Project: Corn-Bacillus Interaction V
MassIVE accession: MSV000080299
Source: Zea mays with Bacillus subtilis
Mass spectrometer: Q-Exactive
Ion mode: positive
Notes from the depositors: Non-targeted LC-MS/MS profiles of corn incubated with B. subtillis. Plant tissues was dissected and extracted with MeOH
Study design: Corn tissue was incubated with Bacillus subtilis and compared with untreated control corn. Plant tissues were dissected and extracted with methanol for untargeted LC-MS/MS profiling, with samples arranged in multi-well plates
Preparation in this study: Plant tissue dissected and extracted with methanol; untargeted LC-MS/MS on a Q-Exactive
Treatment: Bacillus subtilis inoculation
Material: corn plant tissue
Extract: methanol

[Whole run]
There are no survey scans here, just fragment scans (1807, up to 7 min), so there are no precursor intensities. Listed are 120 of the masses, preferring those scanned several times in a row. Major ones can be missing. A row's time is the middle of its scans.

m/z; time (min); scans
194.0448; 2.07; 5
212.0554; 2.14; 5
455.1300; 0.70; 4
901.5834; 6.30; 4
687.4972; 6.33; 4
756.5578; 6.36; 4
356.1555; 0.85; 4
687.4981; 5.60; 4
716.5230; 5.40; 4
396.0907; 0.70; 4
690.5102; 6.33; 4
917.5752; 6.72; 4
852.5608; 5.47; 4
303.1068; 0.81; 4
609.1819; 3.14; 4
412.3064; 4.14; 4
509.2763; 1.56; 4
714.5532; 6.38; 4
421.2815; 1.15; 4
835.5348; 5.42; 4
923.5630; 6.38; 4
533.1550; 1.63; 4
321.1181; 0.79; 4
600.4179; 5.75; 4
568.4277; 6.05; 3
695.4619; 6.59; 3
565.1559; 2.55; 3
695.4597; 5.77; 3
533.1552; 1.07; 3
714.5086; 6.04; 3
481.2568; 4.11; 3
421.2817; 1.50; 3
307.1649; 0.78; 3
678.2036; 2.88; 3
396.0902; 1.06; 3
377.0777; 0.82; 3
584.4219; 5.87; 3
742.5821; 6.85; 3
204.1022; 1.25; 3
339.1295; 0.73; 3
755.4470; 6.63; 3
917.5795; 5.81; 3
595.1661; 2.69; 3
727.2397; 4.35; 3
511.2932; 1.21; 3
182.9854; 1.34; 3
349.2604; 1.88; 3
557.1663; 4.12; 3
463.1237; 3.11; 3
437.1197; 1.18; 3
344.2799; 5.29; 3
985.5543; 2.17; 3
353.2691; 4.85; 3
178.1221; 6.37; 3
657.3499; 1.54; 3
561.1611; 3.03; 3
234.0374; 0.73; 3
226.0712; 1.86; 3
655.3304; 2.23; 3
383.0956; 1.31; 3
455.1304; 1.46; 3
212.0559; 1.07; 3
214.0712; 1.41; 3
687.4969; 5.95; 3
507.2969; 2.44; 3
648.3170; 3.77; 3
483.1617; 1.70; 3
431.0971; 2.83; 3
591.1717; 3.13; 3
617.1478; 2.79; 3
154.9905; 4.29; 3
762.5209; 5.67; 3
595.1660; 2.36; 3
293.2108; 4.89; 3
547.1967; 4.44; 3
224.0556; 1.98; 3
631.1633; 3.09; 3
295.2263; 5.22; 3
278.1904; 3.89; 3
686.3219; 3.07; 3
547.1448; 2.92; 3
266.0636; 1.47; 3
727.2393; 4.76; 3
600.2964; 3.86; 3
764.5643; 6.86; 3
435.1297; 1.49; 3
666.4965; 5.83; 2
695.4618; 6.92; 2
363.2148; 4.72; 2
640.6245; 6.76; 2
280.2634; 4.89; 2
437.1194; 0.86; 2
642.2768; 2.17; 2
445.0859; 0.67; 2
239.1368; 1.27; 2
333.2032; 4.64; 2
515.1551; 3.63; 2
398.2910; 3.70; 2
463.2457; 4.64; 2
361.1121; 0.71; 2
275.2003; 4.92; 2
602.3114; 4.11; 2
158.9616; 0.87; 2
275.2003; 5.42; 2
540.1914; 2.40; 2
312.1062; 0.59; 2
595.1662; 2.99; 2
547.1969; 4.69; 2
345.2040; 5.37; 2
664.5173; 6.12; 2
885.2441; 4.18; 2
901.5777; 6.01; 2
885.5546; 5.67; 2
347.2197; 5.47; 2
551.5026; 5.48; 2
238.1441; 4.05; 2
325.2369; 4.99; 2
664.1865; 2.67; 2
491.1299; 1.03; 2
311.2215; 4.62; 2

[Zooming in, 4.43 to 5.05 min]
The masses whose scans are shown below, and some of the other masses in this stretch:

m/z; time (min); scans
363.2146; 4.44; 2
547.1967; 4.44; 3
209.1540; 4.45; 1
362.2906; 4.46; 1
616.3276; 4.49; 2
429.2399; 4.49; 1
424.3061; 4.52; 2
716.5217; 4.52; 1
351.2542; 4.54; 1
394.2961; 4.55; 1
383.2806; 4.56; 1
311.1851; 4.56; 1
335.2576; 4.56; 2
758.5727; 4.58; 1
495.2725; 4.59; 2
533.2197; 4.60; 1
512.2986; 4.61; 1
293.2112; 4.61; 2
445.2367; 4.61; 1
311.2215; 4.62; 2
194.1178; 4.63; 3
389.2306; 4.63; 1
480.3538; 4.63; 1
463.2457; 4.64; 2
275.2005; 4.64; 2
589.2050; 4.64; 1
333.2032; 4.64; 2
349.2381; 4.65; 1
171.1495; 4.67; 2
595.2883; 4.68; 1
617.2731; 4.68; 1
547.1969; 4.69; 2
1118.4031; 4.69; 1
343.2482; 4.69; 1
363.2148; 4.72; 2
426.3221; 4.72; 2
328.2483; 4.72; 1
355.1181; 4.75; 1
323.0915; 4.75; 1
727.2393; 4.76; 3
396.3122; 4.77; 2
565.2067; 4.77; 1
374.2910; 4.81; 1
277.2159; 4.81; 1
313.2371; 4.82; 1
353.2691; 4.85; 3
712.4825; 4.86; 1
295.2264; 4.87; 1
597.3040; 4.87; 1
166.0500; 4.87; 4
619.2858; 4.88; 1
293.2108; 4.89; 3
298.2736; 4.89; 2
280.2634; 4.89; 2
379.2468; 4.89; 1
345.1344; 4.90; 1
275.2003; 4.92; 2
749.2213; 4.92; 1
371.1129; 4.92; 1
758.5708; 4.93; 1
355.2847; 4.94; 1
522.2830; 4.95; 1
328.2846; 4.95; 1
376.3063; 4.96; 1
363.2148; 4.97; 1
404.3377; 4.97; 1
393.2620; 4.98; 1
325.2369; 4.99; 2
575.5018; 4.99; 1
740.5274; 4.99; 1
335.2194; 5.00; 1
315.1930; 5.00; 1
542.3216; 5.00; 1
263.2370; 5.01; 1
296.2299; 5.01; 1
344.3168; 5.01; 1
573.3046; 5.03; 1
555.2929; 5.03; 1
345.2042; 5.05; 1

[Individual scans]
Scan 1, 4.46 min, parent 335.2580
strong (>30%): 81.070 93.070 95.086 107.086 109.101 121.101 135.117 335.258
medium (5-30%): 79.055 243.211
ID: Composition C21H35O3+; not identified further. Estimated probability 1.00.
Peak assignments:
335.258 precursor
243.211 C18H27+
135.117 C10H15+
121.101 C9H13+
109.101 C8H13+
107.086 C8H11+
95.086 C7H11+
93.070 C7H9+
81.070 C6H9+
79.055 C6H7+

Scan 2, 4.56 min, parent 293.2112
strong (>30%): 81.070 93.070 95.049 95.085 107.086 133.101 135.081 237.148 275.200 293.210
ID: Composition C18H29O3+; not identified further. Estimated probability 1.00.
Peak assignments:
293.210 precursor
275.200 C18H27O2+
237.148 C14H21O3+
135.081 C9H11O+
133.101 C10H13+
107.086 C8H11+
95.085 C7H11+
95.049 C6H7O+
93.070 C7H9+
81.070 C6H9+

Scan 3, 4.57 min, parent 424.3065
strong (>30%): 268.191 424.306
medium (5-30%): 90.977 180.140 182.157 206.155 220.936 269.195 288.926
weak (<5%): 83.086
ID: Composition C24H42NO5+; not identified further. This ion alone may not settle the call. Estimated probability 0.93.
Peak assignments:
424.306 precursor
268.191 C15H26NO3+
206.155 C13H20NO+
83.086 C6H11+

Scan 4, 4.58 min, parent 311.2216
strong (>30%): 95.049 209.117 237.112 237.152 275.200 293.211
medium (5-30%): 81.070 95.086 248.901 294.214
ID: Composition C18H31O4+; not identified further. Estimated probability 1.00.
Peak assignments:
293.211 C18H29O3+
275.200 C18H27O2+
209.117 C12H17O3+
95.086 C7H11+
95.049 C6H7O+
81.070 C6H9+

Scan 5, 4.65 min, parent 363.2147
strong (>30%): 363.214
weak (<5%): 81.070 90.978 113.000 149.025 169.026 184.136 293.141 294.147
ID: Tentative composition C19H32NaO5+. This scan alone may not settle the call. Estimated probability 0.87.
Ranked candidates for C19H32O5 [M+Na]+:
CCC(C)COCCOCCOCCOCCOc1ccccc1 11%
other 89%
Peak assignments:
363.214 precursor
81.070 C6H9+

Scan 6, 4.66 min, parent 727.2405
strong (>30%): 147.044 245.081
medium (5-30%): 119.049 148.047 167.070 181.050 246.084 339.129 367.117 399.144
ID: Likely formula C40H38O13 ([M+H]+, ion C40H39O13+). Estimated probability 0.74.
Ranked candidates for C40H38O13 [M+H]+:
COc1cc(C2OC(c3cc(OC)c(O)c(OC)c3)C(COC(=O)C=Cc3ccc(O)cc3)C2COC(=O)C=Cc2ccc(O)cc2)cc(C=O)c1O 10%
other 90%
Peak assignments:
399.144 C22H23O7+
367.117 C21H19O6+
339.129 C13H23O10+
245.081 C14H13O4+
181.050 C9H9O4+
167.070 C9H11O3+
147.044 C9H7O2+
119.049 C8H7O+

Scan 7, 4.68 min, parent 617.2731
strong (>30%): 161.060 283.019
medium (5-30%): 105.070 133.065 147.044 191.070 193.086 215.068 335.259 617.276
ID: A weak lead: LPI 18:3, C27H47O12P, [M+Na]+. This scan alone may not settle the call. Estimated probability 0.69.
Peak assignments:
617.276 precursor
335.259 C21H35O3+
283.019 C6H13NaO9P+
193.086 C11H13O3+
191.070 C11H11O3+
161.060 C10H9O2+
147.044 C9H7O2+
133.065 C9H9O+
105.070 C8H9+

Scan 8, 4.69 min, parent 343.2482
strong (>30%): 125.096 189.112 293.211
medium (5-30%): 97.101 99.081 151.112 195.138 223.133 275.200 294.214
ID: A weak lead: FA 18:2;O3 methyl ester, C19H34O5, [M+H]+. Estimated probability 0.51.
Peak assignments:
293.211 C18H29O3+
275.200 C18H27O2+
195.138 C12H19O2+
189.112 C9H17O4+
151.112 C10H15O+
125.096 C8H13O+
99.081 C6H11O+
97.101 C7H13+

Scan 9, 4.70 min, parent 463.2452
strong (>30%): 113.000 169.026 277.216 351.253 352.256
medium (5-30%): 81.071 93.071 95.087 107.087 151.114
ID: Low-mass fragments fit 93.071 C7H9+. No formula scored well. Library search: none.

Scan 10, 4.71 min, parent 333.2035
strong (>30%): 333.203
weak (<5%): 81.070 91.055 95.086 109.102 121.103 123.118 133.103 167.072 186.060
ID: Tentative composition C18H30NaO4+.

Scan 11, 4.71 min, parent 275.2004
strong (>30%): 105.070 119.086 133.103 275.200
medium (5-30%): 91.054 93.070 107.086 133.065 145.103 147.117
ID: Composition C18H27O2+; not identified further. Estimated probability 1.00. Likely class: Fatty Acyls.
Peak assignments:
275.200 precursor
147.117 C11H15+
133.065 C9H9O+
119.086 C9H11+
107.086 C8H11+
105.070 C8H9+
93.070 C7H9+
91.054 C7H7+

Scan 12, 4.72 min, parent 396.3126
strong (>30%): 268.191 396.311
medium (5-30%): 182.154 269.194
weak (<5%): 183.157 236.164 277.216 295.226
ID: Tentative formulas, best first: C23H42NO4+, score 0.41. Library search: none.

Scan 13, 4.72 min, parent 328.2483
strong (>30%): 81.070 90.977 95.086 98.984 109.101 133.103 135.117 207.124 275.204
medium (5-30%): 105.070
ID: Composition C18H34NO4+; not identified further. Estimated probability 1.00.
Peak assignments:
135.117 C10H15+
109.101 C8H13+
105.070 C8H9+
95.086 C7H11+
81.070 C6H9+

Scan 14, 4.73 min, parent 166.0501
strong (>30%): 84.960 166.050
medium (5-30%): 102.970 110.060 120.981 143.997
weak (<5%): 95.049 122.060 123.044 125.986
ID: Reads as calcium adduct ion (CaC2H12N3O3+). Estimated probability 0.59.

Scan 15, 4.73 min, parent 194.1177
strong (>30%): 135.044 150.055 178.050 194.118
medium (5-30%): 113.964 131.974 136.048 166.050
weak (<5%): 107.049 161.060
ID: Likely formula C11H15NO2 ([M+H]+, ion C11H16NO2+). Estimated probability 0.73.
Peak assignments:
194.118 precursor
150.055 C8H8NO2+
135.044 C8H7O2+
107.049 C7H7O+

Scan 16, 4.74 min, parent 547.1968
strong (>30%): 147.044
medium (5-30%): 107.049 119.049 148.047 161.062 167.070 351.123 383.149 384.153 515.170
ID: Likely formula C31H30O9 ([M+H]+, ion C31H31O9+). Estimated probability 0.73.
Peak assignments:
515.170 C30H27O8+
383.149 C22H23O6+
351.123 C21H19O5+
167.070 C9H11O3+
147.044 C9H7O2+
119.049 C8H7O+
107.049 C7H7O+

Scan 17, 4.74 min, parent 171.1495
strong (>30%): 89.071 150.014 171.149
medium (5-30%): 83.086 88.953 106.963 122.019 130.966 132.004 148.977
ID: Tentative composition C9H19N2O+. This scan alone may not settle the call.

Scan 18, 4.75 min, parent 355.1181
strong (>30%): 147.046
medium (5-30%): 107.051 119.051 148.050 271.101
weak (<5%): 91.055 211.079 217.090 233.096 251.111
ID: Composition C20H19O6+; not identified further. This scan alone may not settle the call. Much of the strong signal is not assigned to this ion.

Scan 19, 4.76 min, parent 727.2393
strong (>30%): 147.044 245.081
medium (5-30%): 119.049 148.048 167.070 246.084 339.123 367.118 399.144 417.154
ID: Likely formula C40H38O13 ([M+H]+, ion C40H39O13+). Estimated probability 0.74.
Ranked candidates for C40H38O13 [M+H]+:
COc1cc(C2OC(c3cc(OC)c(O)c(OC)c3)C(COC(=O)C=Cc3ccc(O)cc3)C2COC(=O)C=Cc2ccc(O)cc2)cc(C=O)c1O 10%
other 90%
Peak assignments:
417.154 C22H25O8+
399.144 C22H23O7+
367.118 C21H19O6+
339.123 C20H19O5+
245.081 C14H13O4+
167.070 C9H11O3+
147.044 C9H7O2+
119.049 C8H7O+

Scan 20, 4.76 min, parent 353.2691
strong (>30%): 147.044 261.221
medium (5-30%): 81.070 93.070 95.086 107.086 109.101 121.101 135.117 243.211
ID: Likely formula C21H36O4 ([M+H]+, ion C21H37O4+). Estimated probability 0.94.
Peak assignments:
261.221 C18H29O+
243.211 C18H27+
147.044 C9H7O2+
135.117 C10H15+
121.101 C9H13+
109.101 C8H13+
107.086 C8H11+
95.086 C7H11+
93.070 C7H9+
81.070 C6H9+

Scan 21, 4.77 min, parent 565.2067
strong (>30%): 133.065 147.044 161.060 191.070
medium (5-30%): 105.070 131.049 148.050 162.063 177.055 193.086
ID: Tentative composition C31H33O10+. Estimated probability 0.82.
Ranked candidates:
COc1cc(C(O)C(C)Oc2c(OC)cc(C=CCOC(=O)C=Cc3ccc(O)cc3)cc2OC)cc2c1OCO2 as [M+H]+ (in silico) 8%
COc1cc(C(O)C(COC(=O)C=Cc2ccc(O)cc2)Oc2c(OC)cc(C=CCO)cc2OC)cc(OC)c1O as [M+H-H2O]+ (in silico) 3%
other 89%
Peak assignments:
193.086 C11H13O3+
191.070 C11H11O3+
177.055 C10H9O3+
161.060 C10H9O2+
147.044 C9H7O2+
133.065 C9H9O+
131.049 C9H7O+
105.070 C8H9+

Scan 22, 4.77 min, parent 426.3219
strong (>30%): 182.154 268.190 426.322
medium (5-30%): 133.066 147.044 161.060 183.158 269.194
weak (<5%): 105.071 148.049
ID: Tentative formulas, best first: C24H44NO5+, score 0.83. If C24H44NO5+: fragment formulas: 268.190 C15H26NO3+, 182.154 C11H20NO+, 161.060 C10H9O2+, 147.044 C9H7O2+. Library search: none.

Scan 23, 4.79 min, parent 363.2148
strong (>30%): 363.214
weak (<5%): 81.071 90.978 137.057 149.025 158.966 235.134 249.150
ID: Likely formula C19H32O5 ([M+Na]+, ion C19H32NaO5+). This scan alone may not settle the call. Estimated probability 0.81.
Peak assignments:
363.214 precursor
249.150 C15H21O3+
235.134 C14H19O3+
137.057 C6H10NaO2+
81.071 C6H9+

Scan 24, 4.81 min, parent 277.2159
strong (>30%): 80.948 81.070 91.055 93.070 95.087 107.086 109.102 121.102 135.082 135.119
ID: Low-mass fragments fit 107.086 C8H11+, 93.070 C7H9+, 91.055 C7H7+, 81.070 C6H9+. Possible markers: 91.055 (benzyl or tropylium). No formula scored well. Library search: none.

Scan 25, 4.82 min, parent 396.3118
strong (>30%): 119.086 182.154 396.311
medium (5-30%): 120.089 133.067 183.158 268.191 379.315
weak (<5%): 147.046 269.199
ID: Tentative formulas, best first: C23H42NO4+, score 0.70. If C23H42NO4+: assigned product ions: 268.191 C15H26NO3+, 182.154 C11H20NO+, 119.086 C9H11+. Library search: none.

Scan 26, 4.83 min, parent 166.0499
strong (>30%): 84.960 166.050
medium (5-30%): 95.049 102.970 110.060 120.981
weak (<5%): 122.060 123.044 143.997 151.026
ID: Reads as calcium adduct ion (CaC2H12N3O3+). Estimated probability 0.59.

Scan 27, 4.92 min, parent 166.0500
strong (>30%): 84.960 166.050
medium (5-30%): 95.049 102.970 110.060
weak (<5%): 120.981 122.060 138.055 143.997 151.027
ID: Reads as calcium adduct ion (CaC2H12N3O3+). Estimated probability 0.59.

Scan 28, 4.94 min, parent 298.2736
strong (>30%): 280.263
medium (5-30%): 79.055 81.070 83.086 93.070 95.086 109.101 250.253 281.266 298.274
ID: A weak lead: SPB 18:2;O2, C18H35NO2, [M+H]+. Estimated probability 0.60.
Peak assignments:
298.274 precursor
280.263 C18H34NO+
250.253 C17H32N+
109.101 C8H13+
95.086 C7H11+
93.070 C7H9+
83.086 C6H11+
81.070 C6H9+
79.055 C6H7+

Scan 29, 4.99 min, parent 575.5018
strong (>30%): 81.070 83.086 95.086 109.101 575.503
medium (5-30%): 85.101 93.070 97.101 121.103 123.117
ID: Low-mass fragments fit 123.117 C9H15+, 109.101 C8H13+, 97.101 C7H13+, 95.086 C7H11+, 93.070 C7H9+, 85.101 C6H13+, 83.086 C6H11+, 81.070 C6H9+. Tentative formulas, best first: C37H67O4+, score 0.29. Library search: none.

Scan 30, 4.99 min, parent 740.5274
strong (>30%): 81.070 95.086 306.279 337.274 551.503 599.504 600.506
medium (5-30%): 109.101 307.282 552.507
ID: Likely formula C41H74NO8P ([M+H]+, ion C41H75NO8P+). Estimated probability 0.96. Likely class: Glycerophospholipids.
Peak assignments:
599.504 C39H67O4+
551.503 C35H67O4+
337.274 C21H37O3+
306.279 C20H36NO+
109.101 C8H13+
95.086 C7H11+
81.070 C6H9+

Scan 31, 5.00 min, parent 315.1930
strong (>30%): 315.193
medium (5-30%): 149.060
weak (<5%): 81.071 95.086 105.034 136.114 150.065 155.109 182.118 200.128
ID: Composition C18H28NaO3+; not identified further. This ion alone may not settle the call. Estimated probability 0.90.
Peak assignments:
315.193 precursor
149.060 C9H9O2+
105.034 C7H5O+
95.086 C7H11+
81.071 C6H9+

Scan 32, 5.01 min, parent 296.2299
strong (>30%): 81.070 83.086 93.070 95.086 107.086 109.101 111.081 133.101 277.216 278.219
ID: Composition C18H31O3+; not identified further. The selected precursor is its M+1 isotope peak. Estimated probability 0.97.

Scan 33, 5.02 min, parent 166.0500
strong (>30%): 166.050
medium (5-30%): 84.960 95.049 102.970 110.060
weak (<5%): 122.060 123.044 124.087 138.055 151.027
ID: Reads as calcium adduct ion (CaC2H12N3O3+). Estimated probability 0.59.

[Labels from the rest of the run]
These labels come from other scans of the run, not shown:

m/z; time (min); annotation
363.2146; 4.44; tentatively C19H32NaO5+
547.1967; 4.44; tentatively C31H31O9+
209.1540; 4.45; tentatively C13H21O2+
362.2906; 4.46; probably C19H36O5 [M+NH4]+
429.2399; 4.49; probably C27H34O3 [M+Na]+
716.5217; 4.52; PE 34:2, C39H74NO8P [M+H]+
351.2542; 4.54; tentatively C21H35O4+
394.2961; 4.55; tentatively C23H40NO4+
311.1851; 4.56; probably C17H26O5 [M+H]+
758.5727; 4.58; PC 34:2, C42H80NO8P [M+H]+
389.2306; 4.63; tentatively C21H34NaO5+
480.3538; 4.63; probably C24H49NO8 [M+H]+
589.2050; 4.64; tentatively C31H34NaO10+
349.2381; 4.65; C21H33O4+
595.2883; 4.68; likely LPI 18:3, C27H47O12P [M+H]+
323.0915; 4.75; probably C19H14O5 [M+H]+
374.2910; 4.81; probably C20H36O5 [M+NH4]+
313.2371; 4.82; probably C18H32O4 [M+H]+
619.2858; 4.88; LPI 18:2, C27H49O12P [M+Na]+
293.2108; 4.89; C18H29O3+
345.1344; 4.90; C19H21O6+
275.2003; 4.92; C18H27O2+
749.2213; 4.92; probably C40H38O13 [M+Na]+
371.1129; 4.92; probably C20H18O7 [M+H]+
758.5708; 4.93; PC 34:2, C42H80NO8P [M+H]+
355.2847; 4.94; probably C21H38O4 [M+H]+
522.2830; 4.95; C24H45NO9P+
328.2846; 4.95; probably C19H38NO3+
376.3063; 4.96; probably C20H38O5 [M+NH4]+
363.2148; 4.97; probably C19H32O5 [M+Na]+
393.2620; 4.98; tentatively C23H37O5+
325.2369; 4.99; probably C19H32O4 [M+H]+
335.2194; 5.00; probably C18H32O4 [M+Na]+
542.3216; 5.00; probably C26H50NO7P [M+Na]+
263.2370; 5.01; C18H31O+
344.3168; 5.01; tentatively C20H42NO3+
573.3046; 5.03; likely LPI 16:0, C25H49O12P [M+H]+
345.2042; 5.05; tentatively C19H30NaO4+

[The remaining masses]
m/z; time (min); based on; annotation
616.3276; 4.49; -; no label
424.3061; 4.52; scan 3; probably C24H42NO5+
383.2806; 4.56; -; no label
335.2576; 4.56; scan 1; C21H35O3+
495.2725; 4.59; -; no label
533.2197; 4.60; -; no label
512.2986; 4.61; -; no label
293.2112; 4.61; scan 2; C18H29O3+
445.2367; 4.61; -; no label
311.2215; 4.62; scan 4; C18H31O4+
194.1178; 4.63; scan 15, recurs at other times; probably C11H15NO2 [M+H]+ (perhaps background, or a peak's tail)
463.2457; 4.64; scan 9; no label
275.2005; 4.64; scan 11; C18H27O2+
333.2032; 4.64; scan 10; tentatively C18H30NaO4+
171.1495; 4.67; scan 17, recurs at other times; tentatively C9H19N2O+ (perhaps background, or a peak's tail)
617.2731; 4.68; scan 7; tentatively LPI 18:3, C27H47O12P [M+Na]+
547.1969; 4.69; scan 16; probably C31H30O9 [M+H]+
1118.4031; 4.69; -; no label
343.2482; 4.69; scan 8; tentatively FA 18:2;O3 methyl ester, C19H34O5 [M+H]+
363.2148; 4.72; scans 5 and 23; probably C19H32O5 [M+Na]+
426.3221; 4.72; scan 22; no label
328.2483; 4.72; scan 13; C18H34NO4+
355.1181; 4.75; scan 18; probably C20H19O6+ (the spectrum may be mixed)
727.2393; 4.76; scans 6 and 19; probably C40H38O13 [M+H]+
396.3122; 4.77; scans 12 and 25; no label
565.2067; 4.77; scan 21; tentatively C31H33O10+
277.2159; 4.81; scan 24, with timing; probably [M+H-2H2O]+ of the molecule that gives 313.2371 (C18H32O4)
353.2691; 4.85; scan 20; probably C21H36O4 [M+H]+
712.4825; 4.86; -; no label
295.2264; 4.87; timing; probably [M+H-H2O]+ of the molecule that gives 313.2371 (C18H32O4)
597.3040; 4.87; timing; probably [M+H]+ of the molecule that gives 619.2858 (LPI 18:2)
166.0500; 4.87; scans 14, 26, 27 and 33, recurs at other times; probably a calcium adduct ion (perhaps background, or a peak's tail)
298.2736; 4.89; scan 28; tentatively SPB 18:2;O2, C18H35NO2 [M+H]+
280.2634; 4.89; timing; probably [M+H-H2O]+ of the molecule that gives 298.2736 (tentatively SPB 18:2;O2)
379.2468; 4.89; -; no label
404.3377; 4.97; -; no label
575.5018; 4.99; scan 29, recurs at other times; no label (perhaps background, or a peak's tail)
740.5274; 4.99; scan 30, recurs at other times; probably C41H74NO8P [M+H]+ (perhaps background, or a peak's tail)
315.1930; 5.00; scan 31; probably C18H28NaO3+
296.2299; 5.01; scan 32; perhaps an isotope peak of C18H31O3+
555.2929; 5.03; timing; probably [M+H-H2O]+ of the molecule that gives 573.3046 (likely LPI 16:0)

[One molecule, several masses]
- At 4.82 min, 3 masses probably come from one molecule, C18H32O4: 313.2371 [M+H]+, 295.2264 [M+H-H2O]+ and 277.2159 [M+H-2H2O]+.
- At 4.88 min, 2 masses probably come from one molecule, LPI 18:2 (C27H49O12P): 619.2858 [M+Na]+ and 597.3040 [M+H]+.
- At 4.89 min, 2 masses probably come from one molecule, tentatively SPB 18:2;O2 (C18H35NO2): 298.2736 [M+H]+ and 280.2634 [M+H-H2O]+.
- At 5.03 min, 2 masses probably come from one molecule, likely LPI 16:0 (C25H49O12P): 573.3046 [M+H]+ and 555.2929 [M+H-H2O]+.